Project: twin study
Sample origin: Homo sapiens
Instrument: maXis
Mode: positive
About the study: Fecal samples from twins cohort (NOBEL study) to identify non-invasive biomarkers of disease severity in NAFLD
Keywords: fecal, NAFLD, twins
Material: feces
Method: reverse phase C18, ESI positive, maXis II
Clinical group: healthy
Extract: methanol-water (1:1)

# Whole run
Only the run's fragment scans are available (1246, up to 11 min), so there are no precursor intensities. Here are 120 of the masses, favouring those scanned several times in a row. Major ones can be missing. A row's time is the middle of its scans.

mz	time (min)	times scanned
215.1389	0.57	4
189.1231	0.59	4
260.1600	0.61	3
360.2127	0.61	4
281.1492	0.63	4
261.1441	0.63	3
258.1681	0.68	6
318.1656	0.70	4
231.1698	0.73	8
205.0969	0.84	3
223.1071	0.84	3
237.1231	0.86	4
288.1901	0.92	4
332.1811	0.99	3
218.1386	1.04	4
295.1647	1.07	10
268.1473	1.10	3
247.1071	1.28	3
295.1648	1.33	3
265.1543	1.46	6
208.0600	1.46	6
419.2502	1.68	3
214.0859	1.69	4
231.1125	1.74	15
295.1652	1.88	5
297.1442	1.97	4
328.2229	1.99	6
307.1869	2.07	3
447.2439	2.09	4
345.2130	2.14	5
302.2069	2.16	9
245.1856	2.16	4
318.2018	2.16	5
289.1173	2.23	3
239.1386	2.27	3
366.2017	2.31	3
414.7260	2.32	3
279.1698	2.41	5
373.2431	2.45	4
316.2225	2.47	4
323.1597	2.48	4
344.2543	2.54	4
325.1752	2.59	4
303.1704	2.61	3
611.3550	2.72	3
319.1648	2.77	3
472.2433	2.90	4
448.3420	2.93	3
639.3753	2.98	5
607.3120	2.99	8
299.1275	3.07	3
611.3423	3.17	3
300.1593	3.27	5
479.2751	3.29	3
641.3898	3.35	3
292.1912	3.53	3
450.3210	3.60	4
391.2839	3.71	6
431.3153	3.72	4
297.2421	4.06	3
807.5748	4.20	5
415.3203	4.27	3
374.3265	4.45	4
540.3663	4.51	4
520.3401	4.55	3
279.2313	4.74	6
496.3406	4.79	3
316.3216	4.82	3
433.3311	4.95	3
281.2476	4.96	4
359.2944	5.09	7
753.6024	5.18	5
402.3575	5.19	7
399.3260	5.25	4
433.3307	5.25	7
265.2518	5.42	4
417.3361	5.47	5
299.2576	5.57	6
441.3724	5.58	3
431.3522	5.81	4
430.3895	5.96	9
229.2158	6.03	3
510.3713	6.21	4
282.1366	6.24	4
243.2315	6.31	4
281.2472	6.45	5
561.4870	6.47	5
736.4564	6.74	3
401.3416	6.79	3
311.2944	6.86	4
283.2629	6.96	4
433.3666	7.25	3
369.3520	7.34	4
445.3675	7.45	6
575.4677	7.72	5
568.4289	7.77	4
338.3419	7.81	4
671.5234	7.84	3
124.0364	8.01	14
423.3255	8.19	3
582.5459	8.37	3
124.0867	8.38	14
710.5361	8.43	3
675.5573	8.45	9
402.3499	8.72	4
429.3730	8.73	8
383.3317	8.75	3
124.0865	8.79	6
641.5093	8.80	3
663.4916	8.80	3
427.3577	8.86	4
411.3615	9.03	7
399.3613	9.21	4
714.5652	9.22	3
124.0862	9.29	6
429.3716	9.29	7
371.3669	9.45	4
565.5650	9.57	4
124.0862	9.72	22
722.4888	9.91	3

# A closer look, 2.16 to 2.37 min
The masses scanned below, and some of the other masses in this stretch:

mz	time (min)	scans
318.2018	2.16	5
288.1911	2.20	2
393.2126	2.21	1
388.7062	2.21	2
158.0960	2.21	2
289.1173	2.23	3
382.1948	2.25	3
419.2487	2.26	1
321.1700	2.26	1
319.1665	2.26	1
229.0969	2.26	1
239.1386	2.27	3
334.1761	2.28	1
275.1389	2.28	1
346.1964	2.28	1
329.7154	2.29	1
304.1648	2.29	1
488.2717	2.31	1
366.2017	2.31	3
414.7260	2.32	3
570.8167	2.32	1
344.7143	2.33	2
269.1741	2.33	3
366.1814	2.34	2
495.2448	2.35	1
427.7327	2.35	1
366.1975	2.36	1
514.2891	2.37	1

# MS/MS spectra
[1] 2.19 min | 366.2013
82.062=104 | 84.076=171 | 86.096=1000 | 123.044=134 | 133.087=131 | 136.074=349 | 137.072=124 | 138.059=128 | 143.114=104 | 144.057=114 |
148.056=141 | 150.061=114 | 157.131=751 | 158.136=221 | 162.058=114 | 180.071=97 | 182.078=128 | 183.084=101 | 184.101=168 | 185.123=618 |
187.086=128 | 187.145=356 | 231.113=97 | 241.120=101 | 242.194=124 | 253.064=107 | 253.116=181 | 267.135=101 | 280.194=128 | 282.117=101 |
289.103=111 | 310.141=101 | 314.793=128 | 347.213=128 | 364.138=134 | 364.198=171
Fragment formulas: 187.145 C9H19N2O2+, 86.096 C5H12N+. Tentative composition C18H28N3O5+.

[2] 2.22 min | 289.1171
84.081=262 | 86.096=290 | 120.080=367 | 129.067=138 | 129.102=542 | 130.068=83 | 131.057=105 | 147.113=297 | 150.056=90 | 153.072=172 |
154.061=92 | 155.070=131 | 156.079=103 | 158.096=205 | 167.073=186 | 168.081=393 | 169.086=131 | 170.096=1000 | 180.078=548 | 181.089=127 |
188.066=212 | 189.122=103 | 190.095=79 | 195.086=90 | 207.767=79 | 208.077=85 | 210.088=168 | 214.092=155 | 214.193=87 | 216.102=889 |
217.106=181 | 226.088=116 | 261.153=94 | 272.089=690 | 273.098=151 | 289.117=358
Neutral losses: NH3 to 272.089. Fragment formulas: 272.089 C15H14NO4+, 216.102 C13H14NO2+, 170.096 C12H12N+. Likely formula C15H16N2O4 ([M+H]+, ion C15H17N2O4+).
Chance of each structure for C15H16N2O4 [M+H]+:
  O=C(O)CCC1NC(C(=O)O)Cc2c1[nH]c1ccccc21: 0.22
  other: 0.78

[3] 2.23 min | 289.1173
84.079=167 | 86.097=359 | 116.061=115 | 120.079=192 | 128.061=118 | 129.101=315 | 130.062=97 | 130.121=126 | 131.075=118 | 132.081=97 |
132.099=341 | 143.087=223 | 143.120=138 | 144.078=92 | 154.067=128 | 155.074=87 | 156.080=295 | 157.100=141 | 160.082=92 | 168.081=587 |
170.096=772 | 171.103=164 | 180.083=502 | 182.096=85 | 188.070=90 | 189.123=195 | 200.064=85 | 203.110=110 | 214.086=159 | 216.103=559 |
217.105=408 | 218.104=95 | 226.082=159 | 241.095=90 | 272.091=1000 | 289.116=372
Neutral losses: NH3 to 272.091, C2H5NO2 to 214.086. Fragments: 272.091 C15H14NO4+, 170.096 C12H12N+. Likely formula C15H16N2O4 ([M+H]+, ion C15H17N2O4+).
Chance of each structure for C15H16N2O4 [M+H]+:
  O=C(O)CCC1NC(C(=O)O)Cc2c1[nH]c1ccccc21: 0.22
  O=C(O)CCC1(C(=O)O)NCCc2c1[nH]c1ccccc21: 0.05
  other: 0.73

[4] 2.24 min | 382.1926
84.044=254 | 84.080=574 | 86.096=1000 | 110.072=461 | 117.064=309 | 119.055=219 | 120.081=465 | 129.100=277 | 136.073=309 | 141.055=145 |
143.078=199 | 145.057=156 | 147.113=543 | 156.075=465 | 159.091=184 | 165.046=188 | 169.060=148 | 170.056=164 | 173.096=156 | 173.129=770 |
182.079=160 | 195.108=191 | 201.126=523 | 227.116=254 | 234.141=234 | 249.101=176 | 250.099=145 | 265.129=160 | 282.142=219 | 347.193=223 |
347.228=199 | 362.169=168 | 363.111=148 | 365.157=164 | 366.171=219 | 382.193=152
Tentative composition C16H29N3NaO6+. Another ion of the same compound would help confirm this.

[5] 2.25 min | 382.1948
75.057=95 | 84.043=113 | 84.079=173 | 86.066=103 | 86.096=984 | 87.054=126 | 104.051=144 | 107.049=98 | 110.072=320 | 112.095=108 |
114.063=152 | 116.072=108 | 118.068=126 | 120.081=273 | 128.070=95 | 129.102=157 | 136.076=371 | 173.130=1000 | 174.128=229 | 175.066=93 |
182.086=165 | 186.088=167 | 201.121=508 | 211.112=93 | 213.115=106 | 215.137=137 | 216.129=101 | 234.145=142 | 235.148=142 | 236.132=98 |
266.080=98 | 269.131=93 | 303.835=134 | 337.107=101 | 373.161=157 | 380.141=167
Tentative composition C18H28N3O6+. This scan alone may not settle the call.

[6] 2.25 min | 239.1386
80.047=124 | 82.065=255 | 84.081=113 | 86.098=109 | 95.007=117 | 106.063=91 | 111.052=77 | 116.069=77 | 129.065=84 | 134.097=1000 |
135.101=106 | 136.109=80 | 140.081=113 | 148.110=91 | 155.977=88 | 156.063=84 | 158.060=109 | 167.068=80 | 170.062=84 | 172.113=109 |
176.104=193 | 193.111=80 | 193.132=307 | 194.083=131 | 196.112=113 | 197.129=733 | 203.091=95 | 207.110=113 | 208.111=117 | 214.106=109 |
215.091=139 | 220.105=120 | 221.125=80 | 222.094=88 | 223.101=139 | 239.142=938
Neutral losses: CH2O2 to 193.132. Fragments with one fitting formula: 172.113 C12H14N+, 134.097 C9H12N+, 84.081 C5H10N+, 82.065 C5H8N+.

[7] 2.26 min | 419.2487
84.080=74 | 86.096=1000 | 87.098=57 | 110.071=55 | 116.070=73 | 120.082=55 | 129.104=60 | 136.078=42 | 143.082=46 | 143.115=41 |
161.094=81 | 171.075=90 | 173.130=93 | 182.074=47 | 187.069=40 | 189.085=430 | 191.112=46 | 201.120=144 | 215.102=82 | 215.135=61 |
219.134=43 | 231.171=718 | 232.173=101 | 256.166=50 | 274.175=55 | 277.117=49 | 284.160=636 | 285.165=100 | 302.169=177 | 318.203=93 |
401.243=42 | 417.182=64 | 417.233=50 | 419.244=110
Peaks explained: 302.169 C13H24N3O5+, 284.160 C13H22N3O4+, 231.171 C11H23N2O3+, 215.102 C9H15N2O4+, 171.075 C7H11N2O3+, 86.096 C5H12N+. Tentative composition C18H35N4O7+.
Chance of each structure for C18H34N4O7 [M+H]+:
  CC(C)CC(NC(=O)C(CO)NC(=O)C(N)C(C)O)C(=O)NC(C(=O)O)C(C)C (in silico): 0.04
  CCC(C)C(NC(=O)C(NC(=O)C(N)CO)C(C)O)C(=O)NC(C(=O)O)C(C)C (in silico): 0.03
  CCC(C)C(NC(=O)C(CO)NC(=O)C(N)C(C)O)C(=O)NC(C(=O)O)C(C)C (in silico): 0.03
  other: 0.90

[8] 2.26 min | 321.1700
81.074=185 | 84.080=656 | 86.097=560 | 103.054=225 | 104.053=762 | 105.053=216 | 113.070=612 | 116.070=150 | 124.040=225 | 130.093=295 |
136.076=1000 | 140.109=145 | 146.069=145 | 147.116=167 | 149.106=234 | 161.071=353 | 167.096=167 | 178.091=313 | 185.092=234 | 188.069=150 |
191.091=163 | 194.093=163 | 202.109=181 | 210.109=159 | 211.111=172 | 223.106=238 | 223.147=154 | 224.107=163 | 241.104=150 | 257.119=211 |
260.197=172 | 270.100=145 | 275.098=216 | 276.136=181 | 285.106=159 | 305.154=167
Fragments with one fitting formula: 136.076 C8H10NO+, 113.070 C5H9N2O+, 103.054 C8H7+, 86.097 C5H12N+, 84.080 C5H10N+. Often a marker: 136.076 (tyrosine immonium), 86.097 (leucine or isoleucine immonium), 84.080 (lysine or pipecolate immonium); isomers are possible.

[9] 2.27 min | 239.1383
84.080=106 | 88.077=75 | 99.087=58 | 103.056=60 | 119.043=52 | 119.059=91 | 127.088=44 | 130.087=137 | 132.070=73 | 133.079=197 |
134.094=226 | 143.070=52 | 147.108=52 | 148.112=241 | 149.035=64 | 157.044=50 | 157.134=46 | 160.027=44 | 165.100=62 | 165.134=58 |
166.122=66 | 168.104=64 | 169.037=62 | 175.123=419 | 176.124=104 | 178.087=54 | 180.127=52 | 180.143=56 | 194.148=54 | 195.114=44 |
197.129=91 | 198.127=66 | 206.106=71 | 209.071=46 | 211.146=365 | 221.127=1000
Neutral losses: H2O to 221.127. Likely formula C12H18N2O3 ([M+H]+, ion C12H19N2O3+).

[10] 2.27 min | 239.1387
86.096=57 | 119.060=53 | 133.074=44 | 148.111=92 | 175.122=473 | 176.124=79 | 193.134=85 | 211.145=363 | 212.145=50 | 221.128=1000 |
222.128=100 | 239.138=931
Neutral losses: H2O to 221.128, CH2O2 + H2O to 175.122. Fragments: 221.128 C12H17N2O2+, 193.134 C11H17N2O+, 175.122 C11H15N2+, 148.111 C10H14N+, 119.060 C7H7N2+, 86.096 C5H12N+. Likely formula C12H18N2O3 ([M+H]+, ion C12H19N2O3+).

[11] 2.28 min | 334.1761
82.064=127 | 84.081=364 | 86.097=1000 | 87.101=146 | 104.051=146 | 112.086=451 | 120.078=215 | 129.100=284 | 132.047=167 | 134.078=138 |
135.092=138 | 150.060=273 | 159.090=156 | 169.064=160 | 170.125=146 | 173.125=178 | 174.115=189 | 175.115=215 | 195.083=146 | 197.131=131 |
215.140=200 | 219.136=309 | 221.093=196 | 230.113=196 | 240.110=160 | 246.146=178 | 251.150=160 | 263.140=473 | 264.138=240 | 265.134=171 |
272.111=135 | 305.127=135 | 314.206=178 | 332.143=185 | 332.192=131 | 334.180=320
Tentative composition C17H24N3O4+. The call may need more than this one scan.

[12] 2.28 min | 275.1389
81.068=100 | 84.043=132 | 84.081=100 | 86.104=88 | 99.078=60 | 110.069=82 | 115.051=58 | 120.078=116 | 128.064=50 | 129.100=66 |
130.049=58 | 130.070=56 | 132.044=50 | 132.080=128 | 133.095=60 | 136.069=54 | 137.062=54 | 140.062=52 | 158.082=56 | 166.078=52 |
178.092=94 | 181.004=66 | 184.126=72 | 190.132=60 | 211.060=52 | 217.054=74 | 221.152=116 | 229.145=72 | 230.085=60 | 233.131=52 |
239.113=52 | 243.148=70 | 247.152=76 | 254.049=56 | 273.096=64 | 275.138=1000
Assigned ions: 132.080 C9H10N+, 132.044 C8H6NO+, 130.049 C5H8NO3+, 115.051 C4H7N2O2+, 84.081 C5H10N+, 84.043 C4H6NO+. Tentative composition C15H19N2O3+.

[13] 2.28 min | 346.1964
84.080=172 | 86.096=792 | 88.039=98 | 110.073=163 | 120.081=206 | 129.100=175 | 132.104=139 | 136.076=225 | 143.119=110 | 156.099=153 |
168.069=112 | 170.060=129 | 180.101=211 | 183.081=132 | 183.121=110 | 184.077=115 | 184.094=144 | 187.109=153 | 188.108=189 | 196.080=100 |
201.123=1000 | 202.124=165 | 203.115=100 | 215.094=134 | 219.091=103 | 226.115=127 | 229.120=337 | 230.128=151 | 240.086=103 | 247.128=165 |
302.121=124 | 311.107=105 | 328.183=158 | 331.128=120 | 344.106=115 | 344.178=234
Peaks explained: 201.123 C9H17N2O3+, 180.101 C10H14NO2+, 136.076 C8H10NO+, 120.081 C8H10N+, 86.096 C5H12N+, 84.080 C5H10N+. Tentative composition C15H28N3O6+.
Chance of each structure for C15H27N3O6 [M+H]+:
  Leu-Asp-Val, CC(C)CC(N)C(=O)NC(CC(=O)O)C(=O)NC(C(=O)O)C(C)C: 0.22
  Val-Asp-Ile, CCC(C)C(NC(=O)C(CC(=O)O)NC(=O)C(N)C(C)C)C(=O)O: 0.04
  Ile-Asp-Val, CCC(C)C(N)C(=O)NC(CC(=O)O)C(=O)NC(C(=O)O)C(C)C: 0.03
  other: 0.71

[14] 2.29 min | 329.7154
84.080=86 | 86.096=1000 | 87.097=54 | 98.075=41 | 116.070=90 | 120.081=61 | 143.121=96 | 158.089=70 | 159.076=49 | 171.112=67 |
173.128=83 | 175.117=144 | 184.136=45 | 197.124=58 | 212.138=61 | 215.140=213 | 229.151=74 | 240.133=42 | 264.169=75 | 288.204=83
Fragments with one fitting formula: 120.081 C8H10N+, 116.070 C5H10NO2+, 86.096 C5H12N+, 84.080 C5H10N+. Often a marker: 86.096 (leucine or isoleucine immonium); isomers are possible.

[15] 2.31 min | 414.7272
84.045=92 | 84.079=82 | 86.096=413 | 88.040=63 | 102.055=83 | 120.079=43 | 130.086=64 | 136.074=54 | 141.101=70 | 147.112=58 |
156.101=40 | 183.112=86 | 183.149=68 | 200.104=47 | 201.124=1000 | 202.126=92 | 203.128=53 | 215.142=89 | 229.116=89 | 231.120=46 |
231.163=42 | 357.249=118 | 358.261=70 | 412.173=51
Fragments with one fitting formula: 147.112 C6H15N2O2+, 102.055 C4H8NO2+, 86.096 C5H12N+, 84.079 C5H10N+, 84.045 C4H6NO+. Often a marker: 86.096 (leucine or isoleucine immonium); isomers are possible.

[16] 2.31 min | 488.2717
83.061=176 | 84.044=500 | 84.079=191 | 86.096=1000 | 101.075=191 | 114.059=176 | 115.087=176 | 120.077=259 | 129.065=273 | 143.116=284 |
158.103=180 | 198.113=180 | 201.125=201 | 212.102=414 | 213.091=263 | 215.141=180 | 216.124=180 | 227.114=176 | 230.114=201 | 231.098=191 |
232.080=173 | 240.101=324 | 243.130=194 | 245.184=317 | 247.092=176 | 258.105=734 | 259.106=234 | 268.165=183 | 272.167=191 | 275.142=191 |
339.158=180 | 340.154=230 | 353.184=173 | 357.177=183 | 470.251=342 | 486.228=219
Fragments with one fitting formula: 115.087 C5H11N2O+, 86.096 C5H12N+, 84.044 C4H6NO+, 83.061 C4H7N2+. Often a marker: 86.096 (leucine or isoleucine immonium), 84.044 (glutamate or glutamine fragment); isomers are possible.

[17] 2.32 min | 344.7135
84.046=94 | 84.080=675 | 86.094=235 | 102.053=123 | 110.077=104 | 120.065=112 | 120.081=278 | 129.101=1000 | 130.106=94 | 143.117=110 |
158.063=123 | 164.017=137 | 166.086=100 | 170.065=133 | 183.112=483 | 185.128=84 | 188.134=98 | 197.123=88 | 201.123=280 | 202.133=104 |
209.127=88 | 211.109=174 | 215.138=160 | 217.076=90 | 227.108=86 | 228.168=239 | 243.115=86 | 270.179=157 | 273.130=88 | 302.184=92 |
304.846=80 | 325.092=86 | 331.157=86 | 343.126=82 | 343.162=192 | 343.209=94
Fragments with one fitting formula: 120.081 C8H10N+, 120.065 C4H10NO3+, 84.080 C5H10N+. Often a marker: 120.081 (phenylalanine immonium), 84.080 (lysine or pipecolate immonium); isomers are possible.

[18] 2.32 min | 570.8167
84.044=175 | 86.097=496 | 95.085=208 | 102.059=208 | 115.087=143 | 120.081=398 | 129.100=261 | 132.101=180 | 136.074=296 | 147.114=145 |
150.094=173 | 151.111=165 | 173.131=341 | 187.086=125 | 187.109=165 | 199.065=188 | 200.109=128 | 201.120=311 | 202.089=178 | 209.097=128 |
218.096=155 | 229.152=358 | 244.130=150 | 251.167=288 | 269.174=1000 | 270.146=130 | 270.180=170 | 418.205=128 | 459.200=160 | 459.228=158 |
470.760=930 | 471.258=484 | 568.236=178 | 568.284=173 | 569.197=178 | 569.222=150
Fragments with one fitting formula: 120.081 C8H10N+, 115.087 C5H11N2O+, 86.097 C5H12N+, 84.044 C4H6NO+. Often a marker: 120.081 (phenylalanine immonium), 86.097 (leucine or isoleucine immonium), 84.044 (glutamate or glutamine fragment); isomers are possible.

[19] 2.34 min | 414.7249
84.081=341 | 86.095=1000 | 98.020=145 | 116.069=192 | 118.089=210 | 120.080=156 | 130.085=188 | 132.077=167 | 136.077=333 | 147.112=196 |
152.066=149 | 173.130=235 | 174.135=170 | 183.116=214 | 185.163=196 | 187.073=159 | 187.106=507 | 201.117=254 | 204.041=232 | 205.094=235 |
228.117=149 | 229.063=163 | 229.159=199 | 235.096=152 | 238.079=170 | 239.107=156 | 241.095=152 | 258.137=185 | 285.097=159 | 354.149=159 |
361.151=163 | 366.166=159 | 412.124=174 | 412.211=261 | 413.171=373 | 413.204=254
Fragments with one fitting formula: 120.080 C8H10N+, 86.095 C5H12N+, 84.081 C5H10N+. Often a marker: 120.080 (phenylalanine immonium), 86.095 (leucine or isoleucine immonium), 84.081 (lysine or pipecolate immonium); isomers are possible.

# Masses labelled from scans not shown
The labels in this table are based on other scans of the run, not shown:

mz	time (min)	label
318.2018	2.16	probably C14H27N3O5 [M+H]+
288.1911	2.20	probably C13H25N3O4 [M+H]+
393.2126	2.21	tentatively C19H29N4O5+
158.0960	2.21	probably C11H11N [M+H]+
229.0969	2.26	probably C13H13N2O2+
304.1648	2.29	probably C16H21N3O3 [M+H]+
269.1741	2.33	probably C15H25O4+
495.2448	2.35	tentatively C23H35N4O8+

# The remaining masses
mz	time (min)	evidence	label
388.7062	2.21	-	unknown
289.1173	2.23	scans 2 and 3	probably C15H16N2O4 [M+H]+
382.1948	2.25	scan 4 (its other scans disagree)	tentatively C16H29N3NaO6+
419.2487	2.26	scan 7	tentatively C18H35N4O7+
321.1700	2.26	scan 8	unknown
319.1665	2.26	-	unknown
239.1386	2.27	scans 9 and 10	probably C12H18N2O3 [M+H]+
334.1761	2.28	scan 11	tentatively C17H24N3O4+
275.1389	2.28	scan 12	tentatively C15H19N2O3+
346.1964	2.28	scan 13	tentatively C15H28N3O6+
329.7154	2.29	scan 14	unknown
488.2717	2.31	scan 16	unknown
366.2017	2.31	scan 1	tentatively C18H28N3O5+
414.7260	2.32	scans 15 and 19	unknown
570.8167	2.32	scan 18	unknown
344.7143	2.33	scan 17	unknown
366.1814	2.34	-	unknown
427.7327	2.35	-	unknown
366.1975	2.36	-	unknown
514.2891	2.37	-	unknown